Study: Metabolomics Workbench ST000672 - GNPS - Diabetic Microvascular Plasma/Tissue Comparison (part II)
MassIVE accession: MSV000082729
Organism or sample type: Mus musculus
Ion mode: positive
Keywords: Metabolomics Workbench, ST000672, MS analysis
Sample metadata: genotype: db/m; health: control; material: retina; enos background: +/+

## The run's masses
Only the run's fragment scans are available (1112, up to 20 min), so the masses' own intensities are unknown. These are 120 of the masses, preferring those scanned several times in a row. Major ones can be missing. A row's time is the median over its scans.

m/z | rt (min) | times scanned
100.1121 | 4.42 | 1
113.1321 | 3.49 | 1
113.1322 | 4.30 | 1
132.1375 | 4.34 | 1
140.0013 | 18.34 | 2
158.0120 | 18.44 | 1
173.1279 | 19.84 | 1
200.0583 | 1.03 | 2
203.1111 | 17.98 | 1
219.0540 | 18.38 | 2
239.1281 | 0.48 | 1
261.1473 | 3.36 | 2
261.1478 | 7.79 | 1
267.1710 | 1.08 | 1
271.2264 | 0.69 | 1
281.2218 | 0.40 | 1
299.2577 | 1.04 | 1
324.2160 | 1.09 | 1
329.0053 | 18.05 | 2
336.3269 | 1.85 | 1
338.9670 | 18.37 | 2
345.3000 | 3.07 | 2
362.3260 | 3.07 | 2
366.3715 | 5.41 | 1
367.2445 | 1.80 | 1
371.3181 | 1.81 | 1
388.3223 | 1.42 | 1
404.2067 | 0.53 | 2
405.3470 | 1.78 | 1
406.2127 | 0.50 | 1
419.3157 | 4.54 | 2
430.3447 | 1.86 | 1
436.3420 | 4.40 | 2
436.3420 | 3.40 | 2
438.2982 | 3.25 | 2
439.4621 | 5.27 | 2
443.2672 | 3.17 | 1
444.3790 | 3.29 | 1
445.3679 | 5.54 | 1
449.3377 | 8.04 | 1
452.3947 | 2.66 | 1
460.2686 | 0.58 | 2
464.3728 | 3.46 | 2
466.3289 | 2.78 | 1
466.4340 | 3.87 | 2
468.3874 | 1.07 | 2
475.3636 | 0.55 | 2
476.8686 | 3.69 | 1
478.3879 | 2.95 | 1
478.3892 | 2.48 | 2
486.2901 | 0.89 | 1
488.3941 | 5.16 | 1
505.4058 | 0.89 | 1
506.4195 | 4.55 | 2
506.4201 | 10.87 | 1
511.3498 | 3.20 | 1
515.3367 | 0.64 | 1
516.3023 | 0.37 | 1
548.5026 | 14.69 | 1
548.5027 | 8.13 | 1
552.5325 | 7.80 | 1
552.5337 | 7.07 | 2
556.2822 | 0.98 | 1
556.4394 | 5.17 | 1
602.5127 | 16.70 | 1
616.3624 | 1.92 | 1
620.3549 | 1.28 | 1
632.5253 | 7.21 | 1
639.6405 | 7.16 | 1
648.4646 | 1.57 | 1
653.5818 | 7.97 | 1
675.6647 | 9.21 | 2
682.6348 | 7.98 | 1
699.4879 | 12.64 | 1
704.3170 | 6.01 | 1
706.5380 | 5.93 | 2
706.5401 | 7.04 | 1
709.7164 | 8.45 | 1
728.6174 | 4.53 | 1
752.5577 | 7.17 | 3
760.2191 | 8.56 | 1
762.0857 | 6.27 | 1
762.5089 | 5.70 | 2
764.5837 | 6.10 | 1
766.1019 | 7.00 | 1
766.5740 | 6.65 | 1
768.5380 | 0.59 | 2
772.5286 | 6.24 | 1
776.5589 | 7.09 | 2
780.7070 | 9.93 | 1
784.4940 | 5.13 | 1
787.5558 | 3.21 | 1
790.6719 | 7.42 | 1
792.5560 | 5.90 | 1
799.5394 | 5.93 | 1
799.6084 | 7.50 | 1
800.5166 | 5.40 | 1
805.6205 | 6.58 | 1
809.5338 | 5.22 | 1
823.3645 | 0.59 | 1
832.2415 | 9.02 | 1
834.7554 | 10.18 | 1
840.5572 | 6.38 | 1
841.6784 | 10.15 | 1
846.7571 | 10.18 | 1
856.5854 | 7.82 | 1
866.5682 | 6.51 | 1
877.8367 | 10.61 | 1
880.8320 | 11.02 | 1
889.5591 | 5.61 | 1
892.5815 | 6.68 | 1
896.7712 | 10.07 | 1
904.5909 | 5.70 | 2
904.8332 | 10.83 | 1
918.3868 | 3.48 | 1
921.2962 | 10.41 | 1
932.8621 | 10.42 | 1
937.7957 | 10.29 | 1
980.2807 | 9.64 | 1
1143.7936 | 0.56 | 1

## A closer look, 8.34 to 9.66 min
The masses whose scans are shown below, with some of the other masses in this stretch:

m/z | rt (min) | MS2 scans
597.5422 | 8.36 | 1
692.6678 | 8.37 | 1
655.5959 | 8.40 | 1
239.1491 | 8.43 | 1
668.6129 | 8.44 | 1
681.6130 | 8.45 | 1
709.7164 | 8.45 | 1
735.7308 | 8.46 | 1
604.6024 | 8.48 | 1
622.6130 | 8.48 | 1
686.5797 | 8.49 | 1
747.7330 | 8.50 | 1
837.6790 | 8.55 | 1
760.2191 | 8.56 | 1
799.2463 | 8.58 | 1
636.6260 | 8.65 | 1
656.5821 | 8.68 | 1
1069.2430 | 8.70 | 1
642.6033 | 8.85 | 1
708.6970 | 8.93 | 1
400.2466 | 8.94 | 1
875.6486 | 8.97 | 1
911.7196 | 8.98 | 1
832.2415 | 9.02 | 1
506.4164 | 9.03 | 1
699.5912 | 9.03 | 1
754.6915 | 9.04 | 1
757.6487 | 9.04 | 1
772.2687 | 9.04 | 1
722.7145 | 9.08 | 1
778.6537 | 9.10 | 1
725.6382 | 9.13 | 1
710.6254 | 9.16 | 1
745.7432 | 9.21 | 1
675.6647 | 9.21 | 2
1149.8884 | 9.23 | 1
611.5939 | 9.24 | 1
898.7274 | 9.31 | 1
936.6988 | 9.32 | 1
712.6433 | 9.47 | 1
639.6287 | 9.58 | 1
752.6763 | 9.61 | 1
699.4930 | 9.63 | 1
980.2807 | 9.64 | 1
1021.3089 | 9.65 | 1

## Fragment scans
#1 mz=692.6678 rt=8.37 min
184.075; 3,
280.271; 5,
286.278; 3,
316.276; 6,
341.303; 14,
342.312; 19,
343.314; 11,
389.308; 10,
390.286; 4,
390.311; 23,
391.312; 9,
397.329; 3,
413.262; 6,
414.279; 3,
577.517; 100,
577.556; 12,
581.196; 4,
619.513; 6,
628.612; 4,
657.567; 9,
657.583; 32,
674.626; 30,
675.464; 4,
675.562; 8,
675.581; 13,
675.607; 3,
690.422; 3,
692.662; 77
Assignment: Likely inorganic or metal-containing ion. This scan alone may not settle the call.

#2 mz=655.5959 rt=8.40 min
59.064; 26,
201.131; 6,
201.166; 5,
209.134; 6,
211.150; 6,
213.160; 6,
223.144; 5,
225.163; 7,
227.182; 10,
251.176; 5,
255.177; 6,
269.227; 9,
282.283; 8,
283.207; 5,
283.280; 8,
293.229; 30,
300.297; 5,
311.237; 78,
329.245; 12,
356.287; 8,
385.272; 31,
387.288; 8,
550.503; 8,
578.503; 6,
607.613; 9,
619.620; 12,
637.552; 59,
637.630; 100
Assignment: Best ion formula, uncertain: C42H80NaO3+. This ion alone may not settle the call.

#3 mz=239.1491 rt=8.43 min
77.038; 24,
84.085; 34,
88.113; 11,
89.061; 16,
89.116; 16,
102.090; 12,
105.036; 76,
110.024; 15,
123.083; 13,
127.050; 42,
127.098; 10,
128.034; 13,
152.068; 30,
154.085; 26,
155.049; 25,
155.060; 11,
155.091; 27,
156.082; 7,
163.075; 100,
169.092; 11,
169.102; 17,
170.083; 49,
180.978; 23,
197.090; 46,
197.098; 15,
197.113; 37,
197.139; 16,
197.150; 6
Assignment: Neutral losses: C2H2O to 197.139. Small ions: 127.050 C5H7N2O2+, 110.024 C5H4NO2+, 89.061 C4H9O2+, 88.113 C5H14N+. No formula scored well. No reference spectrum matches.

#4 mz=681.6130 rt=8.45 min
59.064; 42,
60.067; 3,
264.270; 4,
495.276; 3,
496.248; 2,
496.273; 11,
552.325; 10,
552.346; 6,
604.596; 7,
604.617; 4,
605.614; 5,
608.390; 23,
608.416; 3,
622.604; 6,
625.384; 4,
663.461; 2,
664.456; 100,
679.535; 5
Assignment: Best ion formula, uncertain: C41H81N2O5+. This ion alone may not settle the call.

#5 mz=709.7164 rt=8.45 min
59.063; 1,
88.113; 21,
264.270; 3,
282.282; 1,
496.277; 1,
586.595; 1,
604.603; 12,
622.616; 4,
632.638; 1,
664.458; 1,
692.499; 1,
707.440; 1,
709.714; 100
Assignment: Small ions: 88.113 C5H14N+. Formula candidates: C45H93N2O3+ 0.22. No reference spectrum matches.

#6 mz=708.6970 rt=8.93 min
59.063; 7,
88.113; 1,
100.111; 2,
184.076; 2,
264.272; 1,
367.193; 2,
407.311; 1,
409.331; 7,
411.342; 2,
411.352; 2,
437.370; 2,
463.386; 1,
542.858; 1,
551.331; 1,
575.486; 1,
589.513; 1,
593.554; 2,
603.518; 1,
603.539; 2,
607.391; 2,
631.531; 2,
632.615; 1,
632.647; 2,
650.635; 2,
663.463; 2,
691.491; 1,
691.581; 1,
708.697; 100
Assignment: Small ions: 100.111 C6H14N+, 88.113 C5H14N+. No formula scored well. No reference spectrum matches.

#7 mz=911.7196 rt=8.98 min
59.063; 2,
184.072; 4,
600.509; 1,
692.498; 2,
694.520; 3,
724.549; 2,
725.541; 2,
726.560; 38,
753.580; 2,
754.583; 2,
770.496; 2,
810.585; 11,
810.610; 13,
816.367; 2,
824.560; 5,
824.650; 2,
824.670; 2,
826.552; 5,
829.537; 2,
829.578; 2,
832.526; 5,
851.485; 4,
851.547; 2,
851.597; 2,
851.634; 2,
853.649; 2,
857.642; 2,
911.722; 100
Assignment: Likely the lipid PC 44:4 (C52H96NO8P, [M+NH4]+). This scan alone may not settle the call.
Fragment ions: 694.520 = C40H73NO6P+; 726.560 = C42H79O7P+•; 753.580 = C44H82O7P+; 810.610 = C47H87O8P+•; 824.650 = C48H91NO7P+ (loss of C4H9NO); 911.722 = precursor

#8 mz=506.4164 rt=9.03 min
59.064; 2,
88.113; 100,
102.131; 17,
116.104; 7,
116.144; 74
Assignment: Small ions: 116.144 C7H18N+, 88.113 C5H14N+. No formula scored well. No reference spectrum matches.

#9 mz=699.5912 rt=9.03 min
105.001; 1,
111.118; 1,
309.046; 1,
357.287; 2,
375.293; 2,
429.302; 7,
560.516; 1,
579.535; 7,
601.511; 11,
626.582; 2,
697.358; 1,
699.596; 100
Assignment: Likely inorganic or metal-containing ion.

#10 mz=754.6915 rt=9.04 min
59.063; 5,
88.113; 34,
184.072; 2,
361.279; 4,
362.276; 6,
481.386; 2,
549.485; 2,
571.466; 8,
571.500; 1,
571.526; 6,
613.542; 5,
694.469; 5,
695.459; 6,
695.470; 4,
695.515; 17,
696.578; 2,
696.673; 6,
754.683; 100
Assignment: Best ion formula, uncertain: C46H92NO6+.

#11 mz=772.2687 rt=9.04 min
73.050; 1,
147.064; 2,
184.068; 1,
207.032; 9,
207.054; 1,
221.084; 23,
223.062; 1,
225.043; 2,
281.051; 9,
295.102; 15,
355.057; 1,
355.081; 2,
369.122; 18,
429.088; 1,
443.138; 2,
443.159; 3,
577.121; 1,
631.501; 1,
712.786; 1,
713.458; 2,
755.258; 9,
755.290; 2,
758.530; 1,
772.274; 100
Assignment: Likely siloxane background ion.

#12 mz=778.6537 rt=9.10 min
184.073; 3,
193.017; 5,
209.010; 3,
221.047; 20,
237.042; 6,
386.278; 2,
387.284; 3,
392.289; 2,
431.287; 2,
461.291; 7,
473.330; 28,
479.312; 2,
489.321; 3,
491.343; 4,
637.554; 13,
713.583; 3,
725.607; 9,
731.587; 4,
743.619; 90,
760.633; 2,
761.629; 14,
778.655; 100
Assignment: Neutral losses: NH3 to 761.629, H2O + NH3 to 743.619. No formula scored well. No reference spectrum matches.

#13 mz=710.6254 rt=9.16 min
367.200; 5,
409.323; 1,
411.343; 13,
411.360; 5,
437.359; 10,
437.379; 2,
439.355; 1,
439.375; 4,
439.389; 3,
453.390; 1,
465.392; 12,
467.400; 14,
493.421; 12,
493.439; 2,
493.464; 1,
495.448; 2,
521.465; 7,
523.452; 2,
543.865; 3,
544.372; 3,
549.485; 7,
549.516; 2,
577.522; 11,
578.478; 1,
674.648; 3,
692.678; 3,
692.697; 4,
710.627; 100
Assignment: The ion is C43H84NO6+.

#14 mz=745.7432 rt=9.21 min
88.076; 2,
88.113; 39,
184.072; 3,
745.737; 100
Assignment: Small ions: 88.113 C5H14N+, 88.076 C4H10NO+. No formula scored well. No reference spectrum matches.

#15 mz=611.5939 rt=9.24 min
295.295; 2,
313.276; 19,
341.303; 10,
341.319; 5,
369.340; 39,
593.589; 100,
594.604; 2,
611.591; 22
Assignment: Best ion formula, uncertain: C39H79O4+. Class: Glycerolipids.
Fragment ions: 313.276 = C19H37O3+; 341.303 = C21H41O3+; 593.589 = C39H77O3+ (loss of H2O); 611.591 = precursor

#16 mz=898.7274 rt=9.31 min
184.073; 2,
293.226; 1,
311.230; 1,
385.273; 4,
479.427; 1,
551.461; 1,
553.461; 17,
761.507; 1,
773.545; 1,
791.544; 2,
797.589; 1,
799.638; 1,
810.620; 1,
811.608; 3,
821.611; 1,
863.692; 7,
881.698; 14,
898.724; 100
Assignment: Best ion formula, uncertain: C59H96NO5+.
Fragment ions: 293.226 = C22H29+; 385.273 = C25H37O3+; 479.427 = C34H55O+; 553.461 = C37H61O3+; 863.692 = C59H91O4+ (loss of H2O + NH3); 881.698 = C59H93O5+ (loss of NH3); 898.724 = precursor

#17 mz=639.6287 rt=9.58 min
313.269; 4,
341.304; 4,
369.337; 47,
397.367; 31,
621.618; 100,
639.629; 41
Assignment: The ion is C41H83O4+. Class: Glycerolipids.
Fragment ions: 341.304 = C21H41O3+; 369.337 = C23H45O3+; 397.367 = C25H49O3+; 621.618 = C41H81O3+ (loss of H2O); 639.629 = precursor

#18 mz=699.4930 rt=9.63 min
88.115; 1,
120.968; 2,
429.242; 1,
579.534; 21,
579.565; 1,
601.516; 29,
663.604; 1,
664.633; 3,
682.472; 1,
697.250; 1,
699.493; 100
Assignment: C37H73NaO8P+; most likely C37H73O8P as [M+Na]+. No structure assigned.
Fragment ions: 120.968 = C2H2O4P+; 579.534 = C35H72NaO4+; 601.516 = C37H70NaO4+ (loss of H3PO4); 699.493 = precursor

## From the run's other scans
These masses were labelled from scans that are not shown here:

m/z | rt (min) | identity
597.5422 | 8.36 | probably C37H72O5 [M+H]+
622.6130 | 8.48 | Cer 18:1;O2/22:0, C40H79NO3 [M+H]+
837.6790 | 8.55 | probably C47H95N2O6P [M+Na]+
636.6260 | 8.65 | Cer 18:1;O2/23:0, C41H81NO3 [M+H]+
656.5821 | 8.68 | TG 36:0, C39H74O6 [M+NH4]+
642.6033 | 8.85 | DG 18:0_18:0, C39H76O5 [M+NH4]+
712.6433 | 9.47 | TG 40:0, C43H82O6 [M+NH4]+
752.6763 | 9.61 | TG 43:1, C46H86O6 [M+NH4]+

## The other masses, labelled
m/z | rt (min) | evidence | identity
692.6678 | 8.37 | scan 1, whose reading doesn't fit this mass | unassigned
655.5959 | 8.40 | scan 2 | tentatively C42H80NaO3+
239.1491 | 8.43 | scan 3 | unassigned
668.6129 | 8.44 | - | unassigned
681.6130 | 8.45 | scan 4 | tentatively C41H81N2O5+
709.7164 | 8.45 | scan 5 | unassigned
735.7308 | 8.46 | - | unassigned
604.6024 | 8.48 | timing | probably [M+H-H2O]+ of the molecule that gives 622.6130 (Cer 18:1;O2/22:0)
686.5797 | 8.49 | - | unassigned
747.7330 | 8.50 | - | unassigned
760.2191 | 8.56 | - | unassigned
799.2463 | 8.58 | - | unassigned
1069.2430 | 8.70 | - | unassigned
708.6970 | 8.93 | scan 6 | unassigned
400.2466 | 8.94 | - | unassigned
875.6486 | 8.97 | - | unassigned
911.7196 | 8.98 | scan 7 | likely PC 44:4, C52H96NO8P [M+NH4]+
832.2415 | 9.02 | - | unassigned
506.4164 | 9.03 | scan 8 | unassigned
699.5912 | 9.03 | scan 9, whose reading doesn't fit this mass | unassigned
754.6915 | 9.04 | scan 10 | tentatively C46H92NO6+
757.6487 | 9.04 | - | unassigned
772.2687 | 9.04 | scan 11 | probably a siloxane background ion
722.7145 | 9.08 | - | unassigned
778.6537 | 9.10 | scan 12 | unassigned
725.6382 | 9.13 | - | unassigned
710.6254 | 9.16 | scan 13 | probably C43H84NO6+
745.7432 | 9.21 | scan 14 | unassigned
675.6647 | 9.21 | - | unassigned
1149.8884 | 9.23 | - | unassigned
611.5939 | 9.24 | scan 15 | tentatively C39H79O4+
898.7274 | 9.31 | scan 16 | tentatively C59H96NO5+
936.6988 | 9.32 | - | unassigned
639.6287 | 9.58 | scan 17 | C41H83O4+
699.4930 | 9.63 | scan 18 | probably C37H73O8P [M+Na]+
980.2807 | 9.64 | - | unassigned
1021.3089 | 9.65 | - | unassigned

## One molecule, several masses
- At 8.48 min, 2 masses probably come from one molecule, Cer 18:1;O2/22:0 (C40H79NO3): 622.6130 [M+H]+ and 604.6024 [M+H-H2O]+.